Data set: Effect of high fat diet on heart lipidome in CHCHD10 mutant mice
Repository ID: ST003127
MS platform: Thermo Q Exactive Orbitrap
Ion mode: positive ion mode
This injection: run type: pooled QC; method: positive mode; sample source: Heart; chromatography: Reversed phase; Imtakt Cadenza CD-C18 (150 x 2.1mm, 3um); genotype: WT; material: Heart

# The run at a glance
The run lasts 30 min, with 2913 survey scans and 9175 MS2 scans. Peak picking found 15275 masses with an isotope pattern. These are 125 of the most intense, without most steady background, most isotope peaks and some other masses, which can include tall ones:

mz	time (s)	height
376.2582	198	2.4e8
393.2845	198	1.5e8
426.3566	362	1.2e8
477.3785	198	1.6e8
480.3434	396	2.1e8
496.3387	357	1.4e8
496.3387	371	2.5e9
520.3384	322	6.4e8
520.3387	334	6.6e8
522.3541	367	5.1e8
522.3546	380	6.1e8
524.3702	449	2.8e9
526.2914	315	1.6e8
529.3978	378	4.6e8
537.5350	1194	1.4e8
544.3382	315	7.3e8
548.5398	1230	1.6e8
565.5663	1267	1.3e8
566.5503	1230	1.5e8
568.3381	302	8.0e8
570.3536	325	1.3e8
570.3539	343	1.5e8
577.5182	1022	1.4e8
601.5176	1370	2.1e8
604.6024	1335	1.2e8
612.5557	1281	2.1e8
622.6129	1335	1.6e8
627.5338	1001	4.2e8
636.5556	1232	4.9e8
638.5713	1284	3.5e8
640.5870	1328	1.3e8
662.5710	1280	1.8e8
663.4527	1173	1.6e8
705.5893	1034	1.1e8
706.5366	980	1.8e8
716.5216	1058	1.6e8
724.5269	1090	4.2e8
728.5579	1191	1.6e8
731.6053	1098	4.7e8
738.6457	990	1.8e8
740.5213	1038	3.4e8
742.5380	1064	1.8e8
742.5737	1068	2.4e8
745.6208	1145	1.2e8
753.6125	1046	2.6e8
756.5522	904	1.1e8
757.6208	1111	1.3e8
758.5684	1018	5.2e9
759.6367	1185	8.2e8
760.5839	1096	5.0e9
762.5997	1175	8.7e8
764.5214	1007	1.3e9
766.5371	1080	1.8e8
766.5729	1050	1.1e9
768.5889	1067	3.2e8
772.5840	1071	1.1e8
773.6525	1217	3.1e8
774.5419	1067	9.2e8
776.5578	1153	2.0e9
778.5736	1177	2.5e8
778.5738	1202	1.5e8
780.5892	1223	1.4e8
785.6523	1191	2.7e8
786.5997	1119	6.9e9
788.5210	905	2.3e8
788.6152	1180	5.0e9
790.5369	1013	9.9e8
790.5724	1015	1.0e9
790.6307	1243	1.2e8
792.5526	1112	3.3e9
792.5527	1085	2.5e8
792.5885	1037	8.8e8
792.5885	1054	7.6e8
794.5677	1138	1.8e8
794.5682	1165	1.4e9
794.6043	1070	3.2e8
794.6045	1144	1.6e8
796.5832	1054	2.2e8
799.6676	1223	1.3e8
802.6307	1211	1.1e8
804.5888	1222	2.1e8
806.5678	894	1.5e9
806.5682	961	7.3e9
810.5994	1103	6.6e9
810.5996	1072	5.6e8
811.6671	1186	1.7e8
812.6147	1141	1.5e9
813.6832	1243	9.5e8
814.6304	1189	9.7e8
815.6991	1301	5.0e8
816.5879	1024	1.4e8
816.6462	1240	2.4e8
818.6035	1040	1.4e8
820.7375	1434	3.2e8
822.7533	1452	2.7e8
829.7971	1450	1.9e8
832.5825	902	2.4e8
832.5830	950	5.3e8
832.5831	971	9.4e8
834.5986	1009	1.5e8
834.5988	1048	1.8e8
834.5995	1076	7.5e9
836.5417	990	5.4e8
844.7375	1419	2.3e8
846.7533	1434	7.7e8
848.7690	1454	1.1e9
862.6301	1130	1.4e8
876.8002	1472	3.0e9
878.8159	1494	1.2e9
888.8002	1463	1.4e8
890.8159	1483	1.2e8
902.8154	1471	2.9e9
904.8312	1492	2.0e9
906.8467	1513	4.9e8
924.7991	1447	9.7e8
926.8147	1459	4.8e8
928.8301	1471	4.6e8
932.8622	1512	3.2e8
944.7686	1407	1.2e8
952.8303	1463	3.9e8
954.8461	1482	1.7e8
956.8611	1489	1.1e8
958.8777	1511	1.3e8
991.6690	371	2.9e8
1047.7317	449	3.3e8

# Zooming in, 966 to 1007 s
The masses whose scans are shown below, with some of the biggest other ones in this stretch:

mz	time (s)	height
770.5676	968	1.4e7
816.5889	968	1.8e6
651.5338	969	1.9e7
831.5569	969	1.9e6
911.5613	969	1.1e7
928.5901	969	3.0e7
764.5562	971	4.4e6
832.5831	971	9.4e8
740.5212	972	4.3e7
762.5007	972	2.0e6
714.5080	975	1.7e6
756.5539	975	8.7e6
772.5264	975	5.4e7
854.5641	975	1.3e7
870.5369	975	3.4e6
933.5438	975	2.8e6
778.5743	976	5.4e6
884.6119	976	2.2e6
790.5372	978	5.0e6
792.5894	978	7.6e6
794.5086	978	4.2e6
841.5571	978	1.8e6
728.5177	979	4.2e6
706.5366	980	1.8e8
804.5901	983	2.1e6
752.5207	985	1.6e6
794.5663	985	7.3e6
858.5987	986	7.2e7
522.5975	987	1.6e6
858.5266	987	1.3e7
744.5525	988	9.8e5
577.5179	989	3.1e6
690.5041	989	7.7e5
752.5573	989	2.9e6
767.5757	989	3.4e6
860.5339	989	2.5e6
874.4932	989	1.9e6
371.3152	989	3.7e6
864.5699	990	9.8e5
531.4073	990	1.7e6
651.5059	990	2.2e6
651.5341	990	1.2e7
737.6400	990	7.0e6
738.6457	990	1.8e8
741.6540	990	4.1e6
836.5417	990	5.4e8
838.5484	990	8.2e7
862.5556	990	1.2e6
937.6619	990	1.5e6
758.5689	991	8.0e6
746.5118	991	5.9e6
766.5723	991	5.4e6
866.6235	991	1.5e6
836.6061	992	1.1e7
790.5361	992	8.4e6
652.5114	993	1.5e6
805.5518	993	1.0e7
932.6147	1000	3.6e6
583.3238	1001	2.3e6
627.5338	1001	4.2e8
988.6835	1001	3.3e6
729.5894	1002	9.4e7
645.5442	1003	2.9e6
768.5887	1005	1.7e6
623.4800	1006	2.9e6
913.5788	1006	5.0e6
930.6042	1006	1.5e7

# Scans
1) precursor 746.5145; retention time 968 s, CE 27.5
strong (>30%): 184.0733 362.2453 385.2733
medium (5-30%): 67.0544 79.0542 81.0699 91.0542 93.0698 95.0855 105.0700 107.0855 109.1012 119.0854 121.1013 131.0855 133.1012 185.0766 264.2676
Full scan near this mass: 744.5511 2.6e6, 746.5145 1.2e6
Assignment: The ion is C43H73NO7P+. Confidence 0.90.
Peak assignments: 67.0544: C5H7+; 79.0542: C6H7+; 81.0699: C6H9+; 91.0542: C7H7+; 93.0698: C7H9+; 95.0855: C7H11+; 105.0700: C8H9+; 107.0855: C8H11+; 109.1012: C8H13+; 119.0854: C9H11+; 121.1013: C9H13+; 131.0855: C10H11+; 133.1012: C10H13+; 264.2676: C18H34N+; 362.2453: C18H37NO4P+; 385.2733: C25H37O3+

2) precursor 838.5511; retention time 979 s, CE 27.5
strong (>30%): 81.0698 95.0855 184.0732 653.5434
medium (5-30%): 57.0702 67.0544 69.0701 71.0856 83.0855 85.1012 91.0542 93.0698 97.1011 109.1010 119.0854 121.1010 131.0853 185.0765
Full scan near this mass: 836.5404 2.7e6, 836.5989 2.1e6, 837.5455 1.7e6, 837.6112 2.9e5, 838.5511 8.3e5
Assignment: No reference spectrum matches. No confident formula. Fragments with one fitting formula: 131.0853 C10H11+, 121.1010 C9H13+, 119.0854 C9H11+, 109.1010 C8H13+, 97.1011 C7H13+, 95.0855 C7H11+, 93.0698 C7H9+, 91.0542 C7H7+, 85.1012 C6H13+, 83.0855 C6H11+, 81.0698 C6H9+, 71.0856 C5H11+, 69.0701 C5H9+, 67.0544 C5H7+, 57.0702 C4H9+.

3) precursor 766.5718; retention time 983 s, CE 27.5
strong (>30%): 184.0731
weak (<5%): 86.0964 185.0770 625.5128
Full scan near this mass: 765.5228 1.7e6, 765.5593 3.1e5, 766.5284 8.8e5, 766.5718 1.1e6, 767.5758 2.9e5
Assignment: Level 3: PC O-36:5 | C44H80NO7P | [M+H]+.
Peak assignments: 86.0964: C5H12N+

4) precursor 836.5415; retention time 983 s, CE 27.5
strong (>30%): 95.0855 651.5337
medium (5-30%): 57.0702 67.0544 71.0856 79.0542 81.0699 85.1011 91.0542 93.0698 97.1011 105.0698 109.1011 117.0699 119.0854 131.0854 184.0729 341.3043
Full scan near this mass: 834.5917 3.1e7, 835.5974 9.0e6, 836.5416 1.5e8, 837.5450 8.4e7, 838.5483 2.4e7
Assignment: PS 40:6, C46H78NO10P, [M+H]+; phosphatidylserine by its class-specific fragments. Sum composition; the individual chains are not resolved.
Peak assignments: 57.0702: C4H9+; 67.0544: C5H7+; 71.0856: C5H11+; 79.0542: C6H7+; 81.0699: C6H9+; 85.1011: C6H13+; 91.0542: C7H7+; 93.0698: C7H9+; 95.0855: C7H11+; 97.1011: C7H13+; 105.0698: C8H9+; 109.1011: C8H13+; 117.0699: C9H9+; 119.0854: C9H11+; 131.0854: C10H11+; 341.3043: C21H41O3+

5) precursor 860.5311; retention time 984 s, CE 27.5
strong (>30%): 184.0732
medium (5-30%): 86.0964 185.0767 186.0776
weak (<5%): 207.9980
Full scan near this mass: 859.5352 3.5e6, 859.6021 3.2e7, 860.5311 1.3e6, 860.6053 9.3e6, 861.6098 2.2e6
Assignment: Best ion formula, uncertain: C46H78NNaO10P+. What was isolated is the M+2 isotope of that ion. Confidence 0.73. The spectrum may be mixed.

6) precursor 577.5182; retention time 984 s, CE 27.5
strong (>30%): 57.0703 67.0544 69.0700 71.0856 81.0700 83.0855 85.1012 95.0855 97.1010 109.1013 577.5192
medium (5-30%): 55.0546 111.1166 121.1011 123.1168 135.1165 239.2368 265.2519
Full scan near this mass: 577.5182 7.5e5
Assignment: The ion is C37H69O4+. Confidence 1.00. Class: Glycerolipids.
Peak assignments: 55.0546: C4H7+; 57.0703: C4H9+; 67.0544: C5H7+; 69.0700: C5H9+; 71.0856: C5H11+; 81.0700: C6H9+; 83.0855: C6H11+; 85.1012: C6H13+; 95.0855: C7H11+; 97.1010: C7H13+; 109.1013: C8H13+; 111.1166: C8H15+; 121.1011: C9H13+; 123.1168: C9H15+; 135.1165: C10H15+; 239.2368: C16H31O+; 265.2519: C18H33O+; 577.5192: C37H69O4+ precursor

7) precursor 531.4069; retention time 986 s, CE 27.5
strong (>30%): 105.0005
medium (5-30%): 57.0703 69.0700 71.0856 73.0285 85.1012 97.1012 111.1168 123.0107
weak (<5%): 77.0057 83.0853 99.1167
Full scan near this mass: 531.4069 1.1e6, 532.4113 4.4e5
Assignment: Likely CCCCCCCCCCCCOC(=O)CCSCCC(=O)OCCCCCCC(O)CCCCC or a close isomer (C30H58O5S, [M+H]+). Confidence 0.87.
Peak assignments: 57.0703: C4H9+; 69.0700: C5H9+; 71.0856: C5H11+; 73.0285: C3H5O2+; 85.1012: C6H13+; 97.1012: C7H13+; 105.0005: C3H5O2S+; 111.1168: C8H15+; 123.0107: C3H7O3S+

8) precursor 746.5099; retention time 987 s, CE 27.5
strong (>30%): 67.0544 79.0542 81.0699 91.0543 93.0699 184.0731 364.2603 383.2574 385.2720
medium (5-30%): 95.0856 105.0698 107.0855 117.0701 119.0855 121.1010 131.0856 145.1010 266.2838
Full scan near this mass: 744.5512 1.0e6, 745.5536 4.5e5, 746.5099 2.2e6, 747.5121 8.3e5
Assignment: The ion is C43H73NO7P+. Confidence 0.92. Class: Glycerophospholipids.
Peak assignments: 67.0544: C5H7+; 79.0542: C6H7+; 81.0699: C6H9+; 91.0543: C7H7+; 93.0699: C7H9+; 95.0856: C7H11+; 105.0698: C8H9+; 107.0855: C8H11+; 117.0701: C9H9+; 119.0855: C9H11+; 121.1010: C9H13+; 131.0856: C10H11+; 145.1010: C11H13+; 266.2838: C18H36N+; 364.2603: C18H39NO4P+; 383.2574: C25H35O3+

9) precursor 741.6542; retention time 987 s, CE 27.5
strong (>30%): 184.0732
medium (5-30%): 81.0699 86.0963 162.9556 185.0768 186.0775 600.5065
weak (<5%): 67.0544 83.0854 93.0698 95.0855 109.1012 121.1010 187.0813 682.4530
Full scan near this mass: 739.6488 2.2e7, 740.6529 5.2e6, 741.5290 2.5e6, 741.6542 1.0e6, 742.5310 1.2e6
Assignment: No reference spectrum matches. No confident formula. Fragments with one fitting formula: 86.0963 C5H12N+, 81.0699 C6H9+. The spectrum may be mixed.

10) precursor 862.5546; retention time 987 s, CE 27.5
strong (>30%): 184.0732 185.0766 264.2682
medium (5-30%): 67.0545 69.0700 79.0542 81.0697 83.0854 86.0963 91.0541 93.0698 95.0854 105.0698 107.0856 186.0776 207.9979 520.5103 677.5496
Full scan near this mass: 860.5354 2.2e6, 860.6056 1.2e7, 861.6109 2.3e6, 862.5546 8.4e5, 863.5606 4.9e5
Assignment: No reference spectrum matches. No confident formula. Fragments with one fitting formula: 107.0856 C8H11+, 105.0698 C8H9+, 95.0854 C7H11+, 93.0698 C7H9+, 91.0541 C7H7+, 86.0963 C5H12N+, 83.0854 C6H11+, 81.0697 C6H9+, 79.0542 C6H7+, 69.0700 C5H9+, 67.0545 C5H7+.

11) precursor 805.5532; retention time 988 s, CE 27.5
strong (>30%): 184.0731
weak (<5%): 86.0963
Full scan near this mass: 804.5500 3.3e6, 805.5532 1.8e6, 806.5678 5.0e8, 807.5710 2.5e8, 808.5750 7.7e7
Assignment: Likely the lipid PC 38:7 (C46H78NO8P, [M+H]+). What was isolated is the M+1 isotope of that ion. Confidence 0.80.

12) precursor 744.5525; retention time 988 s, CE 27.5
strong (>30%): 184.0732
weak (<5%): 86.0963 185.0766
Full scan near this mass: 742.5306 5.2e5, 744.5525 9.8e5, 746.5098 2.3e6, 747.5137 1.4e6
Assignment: Likely formula C41H78NO8P ([M+H]+, ion C41H79NO8P+). Confidence 1.00. Class: Glycerophospholipids.

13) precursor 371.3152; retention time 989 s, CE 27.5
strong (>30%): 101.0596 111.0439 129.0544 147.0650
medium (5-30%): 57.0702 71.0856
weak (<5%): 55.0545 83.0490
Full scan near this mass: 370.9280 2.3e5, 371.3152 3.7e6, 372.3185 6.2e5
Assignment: Putatively Di(2-ethylhexyl) adipate (C22H42O4, [M+H]+): CCCCC(CC)COC(=O)CCCCC(=O)OCC(CC)CCCC. Class: Lipids and lipid-like molecules / Fatty Acyls.
Peak assignments: 55.0545: C4H7+; 57.0702: C4H9+ (*CCCC); 71.0856: C5H11+; 101.0596: C5H9O2+; 111.0439: C6H7O2+; 129.0544: C6H9O3+; 147.0650: C6H11O4+

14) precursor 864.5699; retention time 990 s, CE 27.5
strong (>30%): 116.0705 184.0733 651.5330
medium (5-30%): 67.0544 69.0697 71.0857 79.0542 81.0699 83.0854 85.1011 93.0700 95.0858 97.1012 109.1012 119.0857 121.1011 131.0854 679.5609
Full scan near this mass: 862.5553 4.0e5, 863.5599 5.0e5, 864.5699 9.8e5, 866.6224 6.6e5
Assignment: Likely formula C48H82NO10P ([M+H]+, ion C48H83NO10P+). Confidence 0.81.
Peak assignments: 67.0544: C5H7+; 69.0697: C5H9+; 71.0857: C5H11+; 79.0542: C6H7+; 81.0699: C6H9+; 83.0854: C6H11+; 85.1011: C6H13+; 93.0700: C7H9+; 95.0858: C7H11+; 97.1012: C7H13+; 109.1012: C8H13+; 116.0705: C5H10NO2+; 119.0857: C9H11+; 121.1011: C9H13+; 131.0854: C10H11+

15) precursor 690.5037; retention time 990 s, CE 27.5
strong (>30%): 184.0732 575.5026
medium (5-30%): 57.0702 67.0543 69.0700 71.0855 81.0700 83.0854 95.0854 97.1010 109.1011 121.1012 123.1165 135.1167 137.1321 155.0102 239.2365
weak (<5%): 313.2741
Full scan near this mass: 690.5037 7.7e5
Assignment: The ion is C37H73NO8P+. Confidence 1.00. Class: Glycerophospholipids.
Peak assignments: 57.0702: C4H9+; 67.0543: C5H7+; 69.0700: C5H9+; 71.0855: C5H11+; 81.0700: C6H9+; 83.0854: C6H11+; 95.0854: C7H11+; 97.1010: C7H13+; 109.1011: C8H13+; 121.1012: C9H13+; 123.1165: C9H15+; 135.1167: C10H15+; 137.1321: C10H17+; 155.0102: C3H8O5P+; 239.2365: C16H31O+; 313.2741: C19H37O3+

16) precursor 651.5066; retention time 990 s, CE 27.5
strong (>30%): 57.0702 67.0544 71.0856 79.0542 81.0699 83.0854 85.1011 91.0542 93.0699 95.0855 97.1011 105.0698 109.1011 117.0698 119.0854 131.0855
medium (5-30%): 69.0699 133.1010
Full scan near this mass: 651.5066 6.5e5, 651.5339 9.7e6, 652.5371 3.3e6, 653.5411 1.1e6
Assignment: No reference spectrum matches. No confident formula. Fragments with one fitting formula: 133.1010 C10H13+, 131.0855 C10H11+, 119.0854 C9H11+, 117.0698 C9H9+, 109.1011 C8H13+, 105.0698 C8H9+, 97.1011 C7H13+, 95.0855 C7H11+, 93.0699 C7H9+, 91.0542 C7H7+, 85.1011 C6H13+, 83.0854 C6H11+, 81.0699 C6H9+, 79.0542 C6H7+, 71.0856 C5H11+, 69.0699 C5H9+, 67.0544 C5H7+, 57.0702 C4H9+. The spectrum may be mixed.

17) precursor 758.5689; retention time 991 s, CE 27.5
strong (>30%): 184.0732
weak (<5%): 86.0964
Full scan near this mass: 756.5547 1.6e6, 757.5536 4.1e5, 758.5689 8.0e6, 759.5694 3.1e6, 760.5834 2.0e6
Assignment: Lipid PC 34:2 (C42H80NO8P, [M+H]+); chains and positions are not fixed. Confidence 0.99.

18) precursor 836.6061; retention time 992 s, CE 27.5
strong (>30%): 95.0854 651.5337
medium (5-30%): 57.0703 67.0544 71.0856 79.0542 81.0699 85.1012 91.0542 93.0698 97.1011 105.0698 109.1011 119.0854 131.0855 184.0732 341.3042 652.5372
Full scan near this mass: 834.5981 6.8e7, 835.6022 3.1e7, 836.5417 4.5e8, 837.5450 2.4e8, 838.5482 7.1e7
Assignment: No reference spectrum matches. No confident formula. Fragments with one fitting formula: 131.0855 C10H11+, 119.0854 C9H11+, 109.1011 C8H13+, 105.0698 C8H9+, 97.1011 C7H13+, 95.0854 C7H11+, 93.0698 C7H9+, 91.0542 C7H7+, 85.1012 C6H13+, 81.0699 C6H9+, 79.0542 C6H7+, 71.0856 C5H11+, 67.0544 C5H7+, 57.0703 C4H9+. The spectrum may be mixed.

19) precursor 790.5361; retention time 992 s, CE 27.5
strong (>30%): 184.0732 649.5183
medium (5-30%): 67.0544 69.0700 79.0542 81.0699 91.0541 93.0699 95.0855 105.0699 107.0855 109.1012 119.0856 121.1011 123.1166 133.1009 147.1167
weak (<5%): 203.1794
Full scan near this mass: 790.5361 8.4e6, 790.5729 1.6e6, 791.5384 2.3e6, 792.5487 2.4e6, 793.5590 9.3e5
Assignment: The ion is C45H77NO8P+. Confidence 1.00. Class: Glycerophospholipids.
Peak assignments: 67.0544: C5H7+; 69.0700: C5H9+; 79.0542: C6H7+; 81.0699: C6H9+; 91.0541: C7H7+; 93.0699: C7H9+; 95.0855: C7H11+; 105.0699: C8H9+; 107.0855: C8H11+; 109.1012: C8H13+; 119.0856: C9H11+; 121.1011: C9H13+; 123.1166: C9H15+; 133.1009: C10H13+; 147.1167: C11H15+; 203.1794: C15H23+; 649.5183: C43H69O4+

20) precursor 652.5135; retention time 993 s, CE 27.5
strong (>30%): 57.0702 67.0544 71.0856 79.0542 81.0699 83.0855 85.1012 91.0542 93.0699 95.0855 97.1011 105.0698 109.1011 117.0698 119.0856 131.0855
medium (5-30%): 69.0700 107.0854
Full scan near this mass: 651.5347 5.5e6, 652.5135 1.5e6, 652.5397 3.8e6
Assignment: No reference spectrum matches. Ranked ion formulas (unconfirmed): C38H70NO7+ 0.87. If C38H70NO7+: peaks explained: 131.0855 C10H11+, 119.0856 C9H11+, 117.0698 C9H9+, 109.1011 C8H13+, 107.0854 C8H11+, 105.0698 C8H9+, 97.1011 C7H13+, 95.0855 C7H11+, 93.0699 C7H9+, 91.0542 C7H7+, 85.1012 C6H13+, 83.0855 C6H11+, 81.0699 C6H9+, 79.0542 C6H7+, 71.0856 C5H11+, 69.0700 C5H9+, 67.0544 C5H7+, 57.0702 C4H9+. The spectrum may be mixed.

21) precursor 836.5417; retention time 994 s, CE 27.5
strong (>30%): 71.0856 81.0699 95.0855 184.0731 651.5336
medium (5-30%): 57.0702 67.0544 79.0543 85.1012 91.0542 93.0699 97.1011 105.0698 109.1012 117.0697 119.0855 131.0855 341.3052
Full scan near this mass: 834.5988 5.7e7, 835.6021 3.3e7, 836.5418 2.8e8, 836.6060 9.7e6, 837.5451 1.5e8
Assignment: Lipid: PS 40:6 (C46H78NO10P, [M+H]+).
Peak assignments: 57.0702: C4H9+; 67.0544: C5H7+; 71.0856: C5H11+; 79.0543: C6H7+; 81.0699: C6H9+; 85.1012: C6H13+; 91.0542: C7H7+; 93.0699: C7H9+; 95.0855: C7H11+; 97.1011: C7H13+; 105.0698: C8H9+; 109.1012: C8H13+; 117.0697: C9H9+; 119.0855: C9H11+; 131.0855: C10H11+; 341.3052: C21H41O3+

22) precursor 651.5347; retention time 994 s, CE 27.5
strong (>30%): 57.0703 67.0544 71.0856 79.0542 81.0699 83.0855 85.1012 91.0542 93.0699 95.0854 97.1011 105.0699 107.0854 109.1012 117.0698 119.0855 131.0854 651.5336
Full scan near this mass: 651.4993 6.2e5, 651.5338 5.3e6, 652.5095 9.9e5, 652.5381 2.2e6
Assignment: Elutes with scan 4, whose fragments include this mass, so it may be a piece formed before the scan. Going by this scan only: Best ion formula, uncertain: C43H71O4+.
Peak assignments: 57.0703: C4H9+; 67.0544: C5H7+; 71.0856: C5H11+; 79.0542: C6H7+; 81.0699: C6H9+; 83.0855: C6H11+; 85.1012: C6H13+; 91.0542: C7H7+; 93.0699: C7H9+; 95.0854: C7H11+; 97.1011: C7H13+; 105.0699: C8H9+; 107.0854: C8H11+; 109.1012: C8H13+; 117.0698: C9H9+; 119.0855: C9H11+; 131.0854: C10H11+; 651.5336: C43H71O4+ precursor

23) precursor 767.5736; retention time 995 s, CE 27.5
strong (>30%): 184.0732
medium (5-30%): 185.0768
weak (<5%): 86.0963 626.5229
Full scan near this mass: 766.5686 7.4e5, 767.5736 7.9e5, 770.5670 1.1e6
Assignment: The ion is C44H81NO7P+. What was isolated is the M+1 isotope of that ion. Confidence 0.97.

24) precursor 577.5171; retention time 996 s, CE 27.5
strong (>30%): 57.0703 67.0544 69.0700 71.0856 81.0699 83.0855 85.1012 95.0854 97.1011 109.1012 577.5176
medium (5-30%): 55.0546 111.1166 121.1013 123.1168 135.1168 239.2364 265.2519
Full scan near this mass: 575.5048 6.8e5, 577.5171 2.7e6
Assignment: Best ion formula, uncertain: C37H69O4+.
Peak assignments: 55.0546: C4H7+; 57.0703: C4H9+; 67.0544: C5H7+; 69.0700: C5H9+; 71.0856: C5H11+; 81.0699: C6H9+; 83.0855: C6H11+; 85.1012: C6H13+; 95.0854: C7H11+; 97.1011: C7H13+; 109.1012: C8H13+; 111.1166: C8H15+; 121.1013: C9H13+; 123.1168: C9H15+; 135.1168: C10H15+; 239.2364: C16H31O+; 265.2519: C18H33O+; 577.5176: C37H69O4+ precursor

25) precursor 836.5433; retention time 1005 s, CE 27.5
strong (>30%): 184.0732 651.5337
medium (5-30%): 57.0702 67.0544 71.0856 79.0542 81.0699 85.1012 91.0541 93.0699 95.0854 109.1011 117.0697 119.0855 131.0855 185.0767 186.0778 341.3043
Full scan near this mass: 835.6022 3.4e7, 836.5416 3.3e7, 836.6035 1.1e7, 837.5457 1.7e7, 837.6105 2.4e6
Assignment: Level 3: PS 40:6 | C46H78NO10P | [M+H]+. Sum composition; the individual chains are not resolved.
Peak assignments: 57.0702: C4H9+; 67.0544: C5H7+; 71.0856: C5H11+; 79.0542: C6H7+; 81.0699: C6H9+; 85.1012: C6H13+; 91.0541: C7H7+; 93.0699: C7H9+; 95.0854: C7H11+; 109.1011: C8H13+; 117.0697: C9H9+; 119.0855: C9H11+; 131.0855: C10H11+; 341.3043: C21H41O3+

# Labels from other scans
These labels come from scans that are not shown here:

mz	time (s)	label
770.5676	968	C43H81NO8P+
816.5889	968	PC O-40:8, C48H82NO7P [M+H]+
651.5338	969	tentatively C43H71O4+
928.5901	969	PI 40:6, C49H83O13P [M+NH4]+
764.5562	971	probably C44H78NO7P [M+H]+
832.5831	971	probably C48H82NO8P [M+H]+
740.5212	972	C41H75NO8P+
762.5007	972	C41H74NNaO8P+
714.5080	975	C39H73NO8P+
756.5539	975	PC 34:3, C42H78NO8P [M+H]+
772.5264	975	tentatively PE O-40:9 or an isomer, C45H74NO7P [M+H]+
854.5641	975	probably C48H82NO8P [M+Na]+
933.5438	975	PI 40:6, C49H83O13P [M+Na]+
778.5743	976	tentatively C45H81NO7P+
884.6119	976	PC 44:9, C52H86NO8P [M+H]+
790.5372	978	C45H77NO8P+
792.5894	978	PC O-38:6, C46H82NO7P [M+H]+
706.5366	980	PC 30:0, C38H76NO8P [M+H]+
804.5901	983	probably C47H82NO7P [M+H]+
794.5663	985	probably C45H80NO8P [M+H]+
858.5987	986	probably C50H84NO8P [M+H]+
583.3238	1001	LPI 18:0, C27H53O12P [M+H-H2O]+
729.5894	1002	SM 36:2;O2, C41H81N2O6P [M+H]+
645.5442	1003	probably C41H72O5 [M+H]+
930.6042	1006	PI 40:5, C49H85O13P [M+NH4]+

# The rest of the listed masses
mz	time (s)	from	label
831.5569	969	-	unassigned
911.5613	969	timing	probably [M+H]+ of the molecule that gives 928.5901 (PI 40:6)
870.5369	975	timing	probably [M+K]+ of the molecule that gives 854.5641 (C48H82NO8P)
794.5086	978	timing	probably [M+K]+ of the molecule that gives 756.5539 (PC 34:3)
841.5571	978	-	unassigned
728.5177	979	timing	probably [M+Na]+ of the molecule that gives 706.5366 (PC 30:0)
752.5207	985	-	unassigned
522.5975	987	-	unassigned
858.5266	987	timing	probably [M+Na]+ of the molecule that gives 836.5417 (PS 40:6)
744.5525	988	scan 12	probably C41H78NO8P [M+H]+
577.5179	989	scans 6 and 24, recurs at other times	C37H69O4+ (perhaps background, or a peak's tail)
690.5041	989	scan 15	C37H73NO8P+
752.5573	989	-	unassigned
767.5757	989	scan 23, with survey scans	probably an isotope peak of 766.5723
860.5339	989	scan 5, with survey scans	probably an isotope peak of 858.5266
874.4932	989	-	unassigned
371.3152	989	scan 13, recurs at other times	putatively Di(2-ethylhexyl) adipate, C22H42O4 [M+H]+, usually a lab contaminant (perhaps background, or a peak's tail)
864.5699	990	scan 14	probably C48H82NO10P [M+H]+
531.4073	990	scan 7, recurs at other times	likely CCCCCCCCCCCCOC(=O)CCSCCC(=O)OCCCCCCC(O)CCCCC or an isomer, C30H58O5S [M+H]+, usually a lab contaminant (perhaps background, or a peak's tail)
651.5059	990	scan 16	unassigned
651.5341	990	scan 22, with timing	C43H71O4+, probably an in-source fragment of the molecule that gives 836.5417 (PS 40:6)
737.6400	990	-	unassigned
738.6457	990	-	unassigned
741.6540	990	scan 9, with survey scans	probably an isotope peak of 738.6457
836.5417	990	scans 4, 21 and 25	PS 40:6, C46H78NO10P [M+H]+
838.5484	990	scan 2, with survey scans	probably an isotope peak of 836.5417
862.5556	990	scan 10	unassigned
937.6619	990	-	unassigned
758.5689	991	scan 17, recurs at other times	PC 34:2, C42H80NO8P [M+H]+ (perhaps background, or a peak's tail)
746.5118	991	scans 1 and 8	C43H73NO7P+
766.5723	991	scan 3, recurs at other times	PC O-36:5, C44H80NO7P [M+H]+ (perhaps background, or a peak's tail)
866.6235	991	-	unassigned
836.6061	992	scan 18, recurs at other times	unassigned (perhaps background, or a peak's tail)
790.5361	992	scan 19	C45H77NO8P+
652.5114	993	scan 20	unassigned
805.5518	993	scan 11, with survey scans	probably an isotope peak of 804.5500
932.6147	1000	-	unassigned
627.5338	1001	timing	probably [M+H-H2O]+ of the molecule that gives 645.5442 (C41H72O5)
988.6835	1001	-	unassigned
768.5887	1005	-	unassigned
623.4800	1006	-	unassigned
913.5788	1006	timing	probably [M+H]+ of the molecule that gives 930.6042 (PI 40:5)

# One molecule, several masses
- At 969 s, 2 masses probably come from one molecule, PI 40:6 (C49H83O13P): 928.5901 [M+NH4]+ and 911.5613 [M+H]+.
- At 975 s, 2 masses probably come from one molecule, PC 34:3 (C42H78NO8P): 756.5539 [M+H]+ and 794.5086 [M+K]+.
- At 975 s, 2 masses probably come from one molecule, C48H82NO8P: 854.5641 [M+Na]+ and 870.5369 [M+K]+.
- At 980 s, 2 masses probably come from one molecule, PC 30:0 (C38H76NO8P): 706.5366 [M+H]+ and 728.5177 [M+Na]+.
- At 990 s, 3 masses probably come from one molecule, PS 40:6 (C46H78NO10P): 836.5417 [M+H]+, 858.5266 [M+Na]+ and 651.5341 fragment.
- At 1003 s, 2 masses probably come from one molecule, C41H72O5: 645.5442 [M+H]+ and 627.5338 [M+H-H2O]+.
- At 1006 s, 2 masses probably come from one molecule, PI 40:5 (C49H85O13P): 930.6042 [M+NH4]+ and 913.5788 [M+H]+.